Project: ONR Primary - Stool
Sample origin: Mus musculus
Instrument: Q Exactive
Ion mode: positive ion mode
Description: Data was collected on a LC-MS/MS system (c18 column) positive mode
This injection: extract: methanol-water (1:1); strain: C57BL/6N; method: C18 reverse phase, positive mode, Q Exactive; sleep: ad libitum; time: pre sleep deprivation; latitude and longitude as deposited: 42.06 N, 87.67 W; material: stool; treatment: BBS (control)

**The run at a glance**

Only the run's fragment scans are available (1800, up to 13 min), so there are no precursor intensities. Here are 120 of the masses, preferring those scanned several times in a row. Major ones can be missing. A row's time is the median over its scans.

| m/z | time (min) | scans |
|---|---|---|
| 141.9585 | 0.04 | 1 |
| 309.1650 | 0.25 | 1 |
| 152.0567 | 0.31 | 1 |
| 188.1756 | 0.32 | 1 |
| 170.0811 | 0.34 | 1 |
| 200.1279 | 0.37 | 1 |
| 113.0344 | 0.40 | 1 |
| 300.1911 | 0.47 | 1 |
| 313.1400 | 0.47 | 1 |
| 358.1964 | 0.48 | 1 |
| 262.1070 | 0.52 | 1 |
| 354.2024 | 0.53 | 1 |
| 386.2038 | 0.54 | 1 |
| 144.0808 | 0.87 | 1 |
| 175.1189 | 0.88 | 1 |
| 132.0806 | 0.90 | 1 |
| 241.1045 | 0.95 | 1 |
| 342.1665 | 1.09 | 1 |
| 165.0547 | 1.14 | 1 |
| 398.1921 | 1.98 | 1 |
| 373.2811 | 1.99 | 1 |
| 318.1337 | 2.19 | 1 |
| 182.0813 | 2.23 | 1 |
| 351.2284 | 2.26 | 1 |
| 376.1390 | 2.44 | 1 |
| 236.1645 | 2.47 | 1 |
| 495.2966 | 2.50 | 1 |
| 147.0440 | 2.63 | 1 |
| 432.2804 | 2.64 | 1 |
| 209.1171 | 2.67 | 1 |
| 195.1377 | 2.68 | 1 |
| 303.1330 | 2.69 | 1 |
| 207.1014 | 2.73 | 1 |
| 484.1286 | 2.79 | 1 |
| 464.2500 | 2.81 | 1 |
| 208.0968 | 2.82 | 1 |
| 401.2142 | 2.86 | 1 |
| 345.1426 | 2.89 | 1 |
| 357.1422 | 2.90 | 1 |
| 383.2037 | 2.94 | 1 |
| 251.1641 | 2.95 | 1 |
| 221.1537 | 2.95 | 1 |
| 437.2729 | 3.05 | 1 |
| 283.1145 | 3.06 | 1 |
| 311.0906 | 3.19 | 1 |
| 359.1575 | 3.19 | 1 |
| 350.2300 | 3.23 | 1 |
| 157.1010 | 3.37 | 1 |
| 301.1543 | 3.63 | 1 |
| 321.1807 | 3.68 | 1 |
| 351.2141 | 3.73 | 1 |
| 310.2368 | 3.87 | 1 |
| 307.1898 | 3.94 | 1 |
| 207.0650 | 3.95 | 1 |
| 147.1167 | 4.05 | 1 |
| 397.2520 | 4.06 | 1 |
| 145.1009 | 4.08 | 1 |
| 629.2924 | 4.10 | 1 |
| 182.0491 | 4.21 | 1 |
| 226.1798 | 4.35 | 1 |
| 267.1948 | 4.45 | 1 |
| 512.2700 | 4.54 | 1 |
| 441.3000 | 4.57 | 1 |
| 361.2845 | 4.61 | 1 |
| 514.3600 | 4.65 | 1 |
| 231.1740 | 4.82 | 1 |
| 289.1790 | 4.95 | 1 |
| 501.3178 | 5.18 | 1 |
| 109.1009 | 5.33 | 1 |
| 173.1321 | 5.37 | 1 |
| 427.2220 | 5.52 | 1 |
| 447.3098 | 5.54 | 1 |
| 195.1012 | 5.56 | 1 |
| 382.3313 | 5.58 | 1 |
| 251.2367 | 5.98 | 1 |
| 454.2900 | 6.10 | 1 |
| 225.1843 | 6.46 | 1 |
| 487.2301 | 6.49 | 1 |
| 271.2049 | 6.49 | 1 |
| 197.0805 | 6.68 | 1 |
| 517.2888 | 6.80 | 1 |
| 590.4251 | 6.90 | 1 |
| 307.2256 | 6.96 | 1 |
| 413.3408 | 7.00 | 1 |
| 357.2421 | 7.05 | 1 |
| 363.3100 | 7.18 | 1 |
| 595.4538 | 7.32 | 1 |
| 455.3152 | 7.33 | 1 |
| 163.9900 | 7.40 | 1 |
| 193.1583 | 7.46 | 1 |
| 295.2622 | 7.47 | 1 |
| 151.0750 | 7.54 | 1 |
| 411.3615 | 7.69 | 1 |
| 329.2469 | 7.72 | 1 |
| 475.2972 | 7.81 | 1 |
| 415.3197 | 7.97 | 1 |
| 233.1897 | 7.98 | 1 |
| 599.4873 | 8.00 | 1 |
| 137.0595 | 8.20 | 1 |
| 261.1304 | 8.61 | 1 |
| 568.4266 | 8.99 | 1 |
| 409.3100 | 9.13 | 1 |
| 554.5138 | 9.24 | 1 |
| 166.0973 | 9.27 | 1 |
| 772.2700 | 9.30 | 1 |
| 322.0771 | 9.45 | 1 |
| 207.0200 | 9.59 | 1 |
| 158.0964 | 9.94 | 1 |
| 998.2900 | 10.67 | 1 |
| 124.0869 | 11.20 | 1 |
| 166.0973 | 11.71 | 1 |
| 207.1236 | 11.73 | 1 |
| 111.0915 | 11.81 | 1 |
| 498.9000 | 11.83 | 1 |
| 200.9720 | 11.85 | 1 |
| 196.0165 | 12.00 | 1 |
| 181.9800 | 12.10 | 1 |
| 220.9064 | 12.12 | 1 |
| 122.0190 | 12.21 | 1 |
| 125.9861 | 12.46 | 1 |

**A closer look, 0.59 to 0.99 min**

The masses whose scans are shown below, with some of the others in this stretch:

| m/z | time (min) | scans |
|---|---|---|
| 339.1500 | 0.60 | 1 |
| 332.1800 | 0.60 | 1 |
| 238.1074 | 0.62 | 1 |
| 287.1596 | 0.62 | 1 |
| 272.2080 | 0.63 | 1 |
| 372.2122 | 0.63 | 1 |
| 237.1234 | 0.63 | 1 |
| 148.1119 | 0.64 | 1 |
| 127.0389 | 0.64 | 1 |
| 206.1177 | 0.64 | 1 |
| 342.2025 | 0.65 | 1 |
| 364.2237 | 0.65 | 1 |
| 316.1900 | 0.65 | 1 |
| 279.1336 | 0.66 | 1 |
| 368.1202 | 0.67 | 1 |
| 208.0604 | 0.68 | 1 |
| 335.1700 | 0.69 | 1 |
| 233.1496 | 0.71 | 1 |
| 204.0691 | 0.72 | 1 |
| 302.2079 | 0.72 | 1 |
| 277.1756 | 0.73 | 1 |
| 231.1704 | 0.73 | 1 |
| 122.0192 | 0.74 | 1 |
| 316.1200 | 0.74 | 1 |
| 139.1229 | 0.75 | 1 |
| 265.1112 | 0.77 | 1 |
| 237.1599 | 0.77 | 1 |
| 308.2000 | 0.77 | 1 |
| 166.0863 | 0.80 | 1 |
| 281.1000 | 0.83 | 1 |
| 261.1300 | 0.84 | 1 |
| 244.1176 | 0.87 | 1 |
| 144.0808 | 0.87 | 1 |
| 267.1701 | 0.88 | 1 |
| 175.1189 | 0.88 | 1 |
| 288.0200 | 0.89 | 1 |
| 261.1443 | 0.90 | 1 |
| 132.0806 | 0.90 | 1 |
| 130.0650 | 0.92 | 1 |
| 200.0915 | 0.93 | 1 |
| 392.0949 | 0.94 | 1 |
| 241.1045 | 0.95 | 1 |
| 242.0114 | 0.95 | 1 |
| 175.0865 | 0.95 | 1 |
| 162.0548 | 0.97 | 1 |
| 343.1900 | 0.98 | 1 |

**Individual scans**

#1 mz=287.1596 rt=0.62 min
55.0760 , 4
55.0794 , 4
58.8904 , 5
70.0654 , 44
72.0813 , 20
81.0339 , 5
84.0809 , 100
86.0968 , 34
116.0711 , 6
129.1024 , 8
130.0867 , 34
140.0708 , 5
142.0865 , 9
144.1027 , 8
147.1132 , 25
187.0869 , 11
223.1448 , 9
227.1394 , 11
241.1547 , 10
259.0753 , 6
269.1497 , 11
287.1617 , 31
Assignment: Ion C13H23N2O5+, likely [M+H]+ of C13H22N2O5; structure open.
Annotated peaks:
- 70.0654: C4H8N+
- 72.0813: C4H10N+
- 81.0339: C5H5O+
- 84.0809: C5H10N+
- 86.0968: C5H12N+
- 116.0711: C5H10NO2+ (C8H13NO3 lost)
- 129.1024: C6H13N2O+ (C7H10O4 lost)
- 130.0867: C6H12NO2+ (C7H11NO3 lost)
- 140.0708: C7H10NO2+ (C6H13NO3 lost)
- 142.0865: C7H12NO2+ (C6H11NO3 lost)
- 144.1027: C7H14NO2+ (C6H9NO3 lost)
- 147.1132: C6H15N2O2+ (C7H8O3 lost)
- 187.0869: C11H11N2O+
- 223.1448: C12H19N2O2+ (CH2O2 + H2O lost)
- 227.1394: C11H19N2O3+ (C2H4O2 lost)
- 241.1547: C12H21N2O3+ (CH2O2 lost)
- 269.1497: C13H21N2O4+ (H2O lost)
- 287.1617: C13H23N2O5+ precursor

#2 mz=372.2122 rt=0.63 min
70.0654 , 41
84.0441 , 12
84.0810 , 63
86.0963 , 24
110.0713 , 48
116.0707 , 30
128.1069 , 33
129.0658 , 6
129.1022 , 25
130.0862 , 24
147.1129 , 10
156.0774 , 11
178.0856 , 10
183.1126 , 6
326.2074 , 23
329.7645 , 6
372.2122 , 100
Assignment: Composition C17H30N3O6+; not identified further.
Annotated peaks:
- 70.0654: C4H8N+
- 84.0441: C4H6NO+
- 84.0810: C5H10N+
- 86.0963: C5H12N+
- 110.0713: C5H8N3+
- 116.0707: C5H10NO2+
- 128.1069: C7H14NO+
- 129.0658: C5H9N2O2+
- 129.1022: C6H13N2O+
- 130.0862: C6H12NO2+
- 147.1129: C6H15N2O2+
- 156.0774: C6H10N3O2+
- 178.0856: C10H12NO2+ (C7H18N2O4 lost)
- 183.1126: C9H15N2O2+ (C8H15NO4 lost)
- 326.2074: C16H28N3O4+ (CH2O2 lost)
- 372.2122: C17H30N3O6+ precursor

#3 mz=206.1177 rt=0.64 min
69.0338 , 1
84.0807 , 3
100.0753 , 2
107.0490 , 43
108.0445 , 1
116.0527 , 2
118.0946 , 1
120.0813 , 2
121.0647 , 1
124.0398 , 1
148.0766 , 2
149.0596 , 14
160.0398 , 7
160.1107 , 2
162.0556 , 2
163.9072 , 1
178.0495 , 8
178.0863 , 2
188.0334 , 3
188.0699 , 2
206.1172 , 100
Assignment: Composition C12H16NO2+; not identified further.
Annotated peaks:
- 84.0807: C5H10N+ (C7H6O2 lost)
- 100.0753: C5H10NO+ (C7H6O lost)
- 107.0490: C7H7O+ (C5H9NO lost)
- 149.0596: C9H9O2+ (C3H7N lost)
- 162.0556: C9H8NO2+ (C3H8 lost)
- 178.0863: C10H12NO2+ (C2H4 lost)
- 206.1172: C12H16NO2+ precursor

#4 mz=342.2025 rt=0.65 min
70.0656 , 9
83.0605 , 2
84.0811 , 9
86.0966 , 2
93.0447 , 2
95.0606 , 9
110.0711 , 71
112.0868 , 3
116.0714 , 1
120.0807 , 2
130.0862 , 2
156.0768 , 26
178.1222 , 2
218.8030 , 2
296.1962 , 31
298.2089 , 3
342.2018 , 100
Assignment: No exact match. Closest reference: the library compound, CCCCCCCCC(=O)NC(Cc1c[nH]cn1)C(=O)O ([M+H]+ 296.1969), shifted by +46.0055 (+CH2O2). (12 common, 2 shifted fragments) Ion C16H28N3O5+, neutral C16H27N3O5. Treat the relationship as a lead only.
Annotated peaks:
- 70.0656: C4H8N+
- 83.0605: C4H7N2+
- 84.0811: C5H10N+
- 86.0966: C5H12N+
- 93.0447: C5H5N2+
- 95.0606: C5H7N2+
- 110.0711: C5H8N3+
- 112.0868: C5H10N3+
- 116.0714: C5H10NO2+
- 120.0807: C8H10N+
- 130.0862: C6H12NO2+
- 156.0768: C6H10N3O2+ (C10H18O3 lost)
- 296.1962: C15H26N3O3+ (CH2O2 lost)
- 342.2018: C16H28N3O5+ precursor

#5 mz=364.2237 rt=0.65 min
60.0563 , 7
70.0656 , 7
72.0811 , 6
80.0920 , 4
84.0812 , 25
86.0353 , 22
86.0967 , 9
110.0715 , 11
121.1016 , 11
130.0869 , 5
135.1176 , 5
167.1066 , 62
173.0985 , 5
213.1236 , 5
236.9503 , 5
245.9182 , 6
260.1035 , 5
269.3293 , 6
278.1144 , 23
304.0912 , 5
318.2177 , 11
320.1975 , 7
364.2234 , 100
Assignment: Ion formula probably C19H30N3O4+. A better scan would help confirm this.
Annotated peaks:
- 70.0656: C4H8N+
- 72.0811: C4H10N+
- 84.0812: C5H10N+
- 86.0967: C5H12N+
- 110.0715: C5H8N3+
- 121.1016: C9H13+
- 130.0869: C6H12NO2+
- 135.1176: C10H15+
- 167.1066: C10H15O2+ (C9H15N3O2 lost)
- 213.1236: C10H17N2O3+ (C9H13NO lost)
- 278.1144: C13H16N3O4+ (C6H14 lost)
- 318.2177: C18H28N3O2+ (CH2O2 lost)
- 320.1975: C17H26N3O3+ (C2H4O lost)
- 364.2234: C19H30N3O4+ precursor

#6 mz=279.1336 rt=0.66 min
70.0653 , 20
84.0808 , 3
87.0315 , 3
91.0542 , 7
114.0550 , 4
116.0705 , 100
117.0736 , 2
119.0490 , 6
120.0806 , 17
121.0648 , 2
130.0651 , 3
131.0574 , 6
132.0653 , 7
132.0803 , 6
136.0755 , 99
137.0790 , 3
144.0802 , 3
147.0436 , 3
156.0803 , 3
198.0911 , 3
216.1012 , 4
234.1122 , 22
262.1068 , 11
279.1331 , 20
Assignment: [M+H]+ of tyrosyl-proline (C14H18N2O4); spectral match. NC(Cc1ccc(O)cc1)C(=O)N1CCCC1C(=O)O Isomers are not excluded.
Annotated peaks:
- 70.0653: C4H8N+ pyrrolinium (proline/pyrrolidine immonium)
- 84.0808: C5H10N+ (C9H9NO4 lost)
- 91.0542: C7H7+ benzyl/tropylium
- 114.0550: C5H8NO2+ (C9H11NO2 lost)
- 116.0705: C5H10NO2+ (C9H9NO2 lost)
- 119.0490: C8H7O+ (C6H12N2O3 lost)
- 120.0806: C8H10N+ phenylalanine immonium
- 121.0648: C8H9O+ (C6H10N2O3 lost)
- 130.0651: C9H8N+ (C5H11NO4 lost)
- 132.0653: C5H10NO3+ (C9H9NO lost)
- 132.0803: C9H10N+ (C5H9NO4 lost)
- 136.0755: C8H10NO+ tyrosine immonium
- 144.0802: C10H10N+ (C4H9NO4 lost)
- 147.0436: C9H7O2+ (C5H12N2O2 lost)
- 156.0803: C11H10N+ (C3H9NO4 lost)
- 198.0911: C13H12NO+
- 216.1012: C13H14NO2+ (CH5NO2 lost)
- 234.1122: C13H16NO3+ (CH3NO lost)
- 262.1068: C14H16NO4+ (NH3 lost)
- 279.1331: C14H19N2O4+ precursor

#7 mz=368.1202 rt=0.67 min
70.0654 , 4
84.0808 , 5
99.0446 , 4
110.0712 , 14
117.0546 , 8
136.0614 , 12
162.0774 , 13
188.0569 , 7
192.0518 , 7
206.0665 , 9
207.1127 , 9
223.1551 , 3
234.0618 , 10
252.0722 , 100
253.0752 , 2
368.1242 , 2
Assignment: Ion C14H18N5O7+, likely [M+H]+ of C14H17N5O7; structure open.
Ranked candidates for C14H17N5O7 [M+H]+:
- O=C(O)CC(Nc1ncnc2c1ncn2C1CC(O)C(CO)O1)C(=O)O (in silico) (0.21)
- none of these (0.79)
Annotated peaks:
- 70.0654: C4H8N+
- 84.0808: C5H10N+
- 110.0712: C5H8N3+
- 117.0546: C5H9O3+
- 136.0614: C5H6N5+
- 162.0774: C7H8N5+
- 188.0569: C8H6N5O+ (C6H12O6 lost)
- 192.0518: C7H6N5O2+ (C7H12O5 lost)
- 206.0665: C8H8N5O2+ (C6H10O5 lost)
- 207.1127: C11H15N2O2+ (C3H3N3O5 lost)
- 234.0618: C9H8N5O3+ (C5H10O4 lost)
- 252.0722: C9H10N5O4+ (C5H8O3 lost)

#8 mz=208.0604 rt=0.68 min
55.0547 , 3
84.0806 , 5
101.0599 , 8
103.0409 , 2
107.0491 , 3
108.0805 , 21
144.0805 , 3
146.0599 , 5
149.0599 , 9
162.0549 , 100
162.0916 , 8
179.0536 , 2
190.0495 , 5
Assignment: Ion C10H10NO4+, likely [M+H]+ of C10H9NO4; structure open.
Annotated peaks:
- 108.0805: C7H10N+ (C3O4 lost)
- 146.0599: C9H8NO+ (CH2O3 lost)
- 149.0599: C9H9O2+ (CHNO2 lost)
- 162.0549: C9H8NO2+ (CH2O2 lost)
- 190.0495: C10H8NO3+ (H2O lost)

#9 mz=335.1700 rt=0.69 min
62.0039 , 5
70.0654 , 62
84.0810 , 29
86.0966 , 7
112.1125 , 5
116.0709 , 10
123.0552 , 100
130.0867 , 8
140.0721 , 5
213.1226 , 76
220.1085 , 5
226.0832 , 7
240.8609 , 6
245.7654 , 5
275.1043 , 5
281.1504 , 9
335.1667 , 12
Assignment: Ion C16H23N4O4+, likely [M+H]+ of C16H22N4O4; structure open.
Ranked candidates for C16H22N4O4 [M+H]+:
- O=C(O)C1CCCN1C(=O)C1CCCN1C(=O)CCc1cnc[nH]1 (in silico) (0.22)
- none of these (0.78)
Annotated peaks:
- 70.0654: C4H8N+
- 84.0810: C5H10N+
- 86.0966: C5H12N+
- 112.1125: C7H14N+
- 116.0709: C5H10NO2+
- 123.0552: C6H7N2O+
- 130.0867: C6H12NO2+
- 213.1226: C10H17N2O3+ (C6H6N2O lost)
- 220.1085: C11H14N3O2+ (C5H9NO2 lost)
- 281.1504: C14H21N2O4+ (C2H2N2 lost)

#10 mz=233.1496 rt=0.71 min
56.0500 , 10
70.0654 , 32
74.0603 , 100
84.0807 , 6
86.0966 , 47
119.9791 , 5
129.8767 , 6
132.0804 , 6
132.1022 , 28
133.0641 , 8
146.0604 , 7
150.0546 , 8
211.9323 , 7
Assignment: Ion C10H21N2O4+, likely [M+H]+ of C10H20N2O4; structure open. Likely class: Carboxylic acids and derivatives.
Annotated peaks:
- 56.0500: C3H6N+ (C7H15NO4 lost)
- 70.0654: C4H8N+ (C6H13NO4 lost)
- 74.0603: C3H8NO+ (C7H13NO3 lost)
- 84.0807: C5H10N+ (C5H11NO4 lost)
- 86.0966: C5H12N+ (C5H9NO4 lost)
- 132.0804: C9H10N+
- 132.1022: C6H14NO2+ (C4H7NO2 lost)
- 133.0641: C9H9O+

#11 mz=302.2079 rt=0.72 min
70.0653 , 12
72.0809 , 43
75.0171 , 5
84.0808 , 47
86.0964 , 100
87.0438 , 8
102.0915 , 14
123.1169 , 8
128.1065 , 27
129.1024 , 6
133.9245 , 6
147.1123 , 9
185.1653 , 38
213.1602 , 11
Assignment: Ion C14H28N3O4+, likely [M+H]+ of C14H27N3O4; structure open.
Annotated peaks:
- 70.0653: C4H8N+
- 72.0809: C4H10N+
- 84.0808: C5H10N+
- 86.0964: C5H12N+
- 87.0438: C4H7O2+
- 102.0915: C5H12NO+
- 123.1169: C9H15+ (C5H13N3O4 lost)
- 128.1065: C7H14NO+ (C7H14N2O3 lost)
- 129.1024: C6H13N2O+ (C8H15NO3 lost)
- 147.1123: C6H15N2O2+ (C8H13NO2 lost)
- 185.1653: C10H21N2O+ (C4H7NO3 lost)
- 213.1602: C11H21N2O2+ (C3H7NO2 lost)

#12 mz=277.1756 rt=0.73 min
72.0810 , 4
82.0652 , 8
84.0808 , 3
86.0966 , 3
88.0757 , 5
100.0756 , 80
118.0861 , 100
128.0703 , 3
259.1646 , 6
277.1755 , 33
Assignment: Ion C12H25N2O5+, likely [M+H]+ of C12H24N2O5; structure open.
Annotated peaks:
- 82.0652: C5H8N+ (C7H17NO5 lost)
- 88.0757: C4H10NO+ (C8H15NO4 lost)
- 100.0756: C5H10NO+ (C7H15NO4 lost)
- 118.0861: C5H12NO2+ (C7H13NO3 lost)
- 259.1646: C12H23N2O4+ (H2O lost)
- 277.1755: C12H25N2O5+ precursor

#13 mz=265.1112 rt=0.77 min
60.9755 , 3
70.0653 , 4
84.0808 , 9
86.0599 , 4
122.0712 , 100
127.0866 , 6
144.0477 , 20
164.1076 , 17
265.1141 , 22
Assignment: Composition C12H17N4OS+; not identified further.
Annotated peaks:
- 84.0808: C5H10N+ (C7H7N3OS lost)
- 86.0599: C4H8NO+ (C8H9N3S lost)
- 122.0712: C6H8N3+ (C6H9NOS lost)
- 127.0866: C6H11N2O+ (C6H6N2S lost)
- 144.0477: C6H10NOS+ (C6H7N3 lost)
- 164.1076: C10H14NO+ (C2H3N3S lost)
- 265.1141: C12H17N4OS+ precursor

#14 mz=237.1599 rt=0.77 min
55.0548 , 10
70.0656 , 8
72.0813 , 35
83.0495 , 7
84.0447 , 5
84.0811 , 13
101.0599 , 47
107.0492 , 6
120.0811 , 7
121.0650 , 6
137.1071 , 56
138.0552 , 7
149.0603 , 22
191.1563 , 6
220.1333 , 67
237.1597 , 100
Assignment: Composition C13H21N2O2+; not identified further.
Ranked candidates for C13H20N2O2 [M+H]+:
- N-(4-aminobutyl)-3-(4-hydroxyphenyl)propanimidic acid, NCCCCNC(=O)CCc1ccc(O)cc1 (0.14)
- N-(4-aminobutyl)-3-(2-hydroxyphenyl)propanamide, NCCCCNC(=O)CCc1ccccc1O (0.11)
- methyl 4-[(4-aminobutylamino)methyl]benzoate, COC(=O)c1ccc(CNCCCCN)cc1 (0.04)
- none of these (0.71)
Annotated peaks:
- 55.0548: C4H7+ (C9H14N2O2 lost)
- 70.0656: C4H8N+ (C9H13NO2 lost)
- 72.0813: C4H10N+ (C9H11NO2 lost)
- 83.0495: C5H7O+ (C8H14N2O lost)
- 84.0447: C4H6NO+ (C9H15NO lost)
- 84.0811: C5H10N+ (C8H11NO2 lost)
- 101.0599: C5H9O2+ (C8H12N2 lost)
- 107.0492: C7H7O+ (C6H14N2O lost)
- 120.0811: C8H10N+ (C5H11NO2 lost)
- 121.0650: C8H9O+ (C5H12N2O lost)
- 137.1071: C8H13N2+ (C5H8O2 lost)
- 138.0552: C7H8NO2+ (C6H13N lost)
- 149.0603: C9H9O2+ (C4H12N2 lost)
- 220.1333: C13H18NO2+ (NH3 lost)
- 237.1597: C13H21N2O2+ precursor

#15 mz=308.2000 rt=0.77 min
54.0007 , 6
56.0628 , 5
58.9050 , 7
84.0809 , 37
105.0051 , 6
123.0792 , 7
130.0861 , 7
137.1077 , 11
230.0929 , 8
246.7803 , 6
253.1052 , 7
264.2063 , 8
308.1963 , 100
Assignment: By mass alone: 130.0861 C6H12NO2+, 84.0809 C5H10N+. Possible markers: 84.0809 (lysine or pipecolate immonium). Formula: undetermined. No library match.

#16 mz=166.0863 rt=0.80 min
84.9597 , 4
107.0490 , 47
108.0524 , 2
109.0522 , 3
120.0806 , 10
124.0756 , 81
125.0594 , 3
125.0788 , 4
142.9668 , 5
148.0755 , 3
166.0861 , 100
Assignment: Composition C9H12NO2+; not identified further. Possibly formed in the source.
Annotated peaks:
- 107.0490: C7H7O+ (C2H5NO lost)
- 120.0806: C8H10N+ (CH2O2 lost)
- 124.0756: C7H10NO+ (C2H2O lost)
- 166.0861: C9H12NO2+ precursor

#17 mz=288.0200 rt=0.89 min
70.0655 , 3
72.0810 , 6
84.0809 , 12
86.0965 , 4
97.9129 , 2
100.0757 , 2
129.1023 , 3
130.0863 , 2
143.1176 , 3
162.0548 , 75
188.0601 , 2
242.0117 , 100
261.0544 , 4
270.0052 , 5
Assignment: By mass alone: 84.0809 C5H10N+, 72.0810 C4H10N+. Formula: undetermined. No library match.

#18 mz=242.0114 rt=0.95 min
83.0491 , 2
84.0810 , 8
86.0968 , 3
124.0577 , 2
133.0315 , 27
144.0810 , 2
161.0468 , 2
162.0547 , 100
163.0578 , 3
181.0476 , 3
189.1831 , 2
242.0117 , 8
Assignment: Precursor loses SO3 to 162.0547. Formula candidates: C9H8NO5S+, score 0.64. Top candidate: [M+H]+ of C9H7NO5S. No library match.

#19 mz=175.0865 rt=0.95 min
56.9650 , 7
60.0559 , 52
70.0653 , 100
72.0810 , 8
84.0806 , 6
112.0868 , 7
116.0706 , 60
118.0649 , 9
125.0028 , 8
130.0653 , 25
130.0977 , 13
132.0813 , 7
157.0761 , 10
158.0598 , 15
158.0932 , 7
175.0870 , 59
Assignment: Composition C10H11N2O+; not identified further. Possibly formed in the source.
Annotated peaks:
- 70.0653: C4H8N+ (C6H3NO lost)
- 118.0649: C8H8N+ (C2H3NO lost)
- 130.0653: C9H8N+ (CH3NO lost)
- 132.0813: C9H10N+ (HNCO lost)
- 157.0761: C10H9N2+ (H2O lost)
- 158.0598: C10H8NO+ (NH3 lost)
- 175.0870: C10H11N2O+ precursor

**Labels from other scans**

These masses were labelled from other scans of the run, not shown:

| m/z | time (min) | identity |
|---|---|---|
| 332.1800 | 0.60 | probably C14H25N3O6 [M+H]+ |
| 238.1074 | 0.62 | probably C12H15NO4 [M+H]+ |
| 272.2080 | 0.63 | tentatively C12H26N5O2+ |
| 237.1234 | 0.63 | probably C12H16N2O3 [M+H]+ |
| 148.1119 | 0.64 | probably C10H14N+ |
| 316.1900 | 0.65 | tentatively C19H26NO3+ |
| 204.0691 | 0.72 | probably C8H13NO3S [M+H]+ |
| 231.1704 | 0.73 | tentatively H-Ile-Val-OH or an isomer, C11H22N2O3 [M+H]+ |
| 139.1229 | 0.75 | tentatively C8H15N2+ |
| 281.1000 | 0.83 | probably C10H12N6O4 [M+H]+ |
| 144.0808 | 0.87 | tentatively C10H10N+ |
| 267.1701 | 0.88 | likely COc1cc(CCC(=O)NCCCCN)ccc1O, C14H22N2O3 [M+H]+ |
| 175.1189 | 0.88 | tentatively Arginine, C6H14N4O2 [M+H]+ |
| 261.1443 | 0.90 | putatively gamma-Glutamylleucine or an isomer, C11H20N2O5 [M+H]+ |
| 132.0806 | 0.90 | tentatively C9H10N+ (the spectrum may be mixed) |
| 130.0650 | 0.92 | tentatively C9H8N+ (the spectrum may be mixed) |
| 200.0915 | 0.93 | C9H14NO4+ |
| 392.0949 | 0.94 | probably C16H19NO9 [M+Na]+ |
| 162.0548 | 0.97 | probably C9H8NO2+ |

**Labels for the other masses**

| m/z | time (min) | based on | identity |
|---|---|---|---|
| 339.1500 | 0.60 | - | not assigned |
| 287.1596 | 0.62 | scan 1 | probably C13H22N2O5 [M+H]+ |
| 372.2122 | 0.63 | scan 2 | C17H30N3O6+ |
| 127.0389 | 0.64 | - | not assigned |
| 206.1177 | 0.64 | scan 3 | C12H16NO2+ |
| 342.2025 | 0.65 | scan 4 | probably C16H27N3O5 [M+H]+ |
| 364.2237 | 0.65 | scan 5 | tentatively C19H30N3O4+ |
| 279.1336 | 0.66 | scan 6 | putatively tyrosyl-proline, C14H18N2O4 [M+H]+ |
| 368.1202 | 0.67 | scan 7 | probably C14H17N5O7 [M+H]+ |
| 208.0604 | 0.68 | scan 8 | probably C10H9NO4 [M+H]+ |
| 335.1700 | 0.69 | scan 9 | probably C16H22N4O4 [M+H]+ |
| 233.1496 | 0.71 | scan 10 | probably C10H20N2O4 [M+H]+ |
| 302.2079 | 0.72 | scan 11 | probably C14H27N3O4 [M+H]+ |
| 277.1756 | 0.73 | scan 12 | probably C12H24N2O5 [M+H]+ |
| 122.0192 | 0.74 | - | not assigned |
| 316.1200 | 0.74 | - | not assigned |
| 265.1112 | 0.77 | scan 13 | C12H17N4OS+ |
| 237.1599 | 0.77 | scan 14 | C13H21N2O2+ |
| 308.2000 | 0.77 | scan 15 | not assigned |
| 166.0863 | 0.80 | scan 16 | C9H12NO2+ |
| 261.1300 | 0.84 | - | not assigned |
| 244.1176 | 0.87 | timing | probably [M+H-NH3]+ of the molecule that gives 261.1443 (putatively gamma-Glutamylleucine or an isomer) |
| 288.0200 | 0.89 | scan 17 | not assigned |
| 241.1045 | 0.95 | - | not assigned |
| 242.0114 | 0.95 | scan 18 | not assigned |
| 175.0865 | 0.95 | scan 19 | probably C10H11N2O+ |
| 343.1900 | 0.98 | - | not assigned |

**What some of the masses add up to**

- At 0.90 min, 2 masses probably come from one molecule, putatively gamma-Glutamylleucine or an isomer (C11H20N2O5): 261.1443 [M+H]+ and 244.1176 [M+H-NH3]+.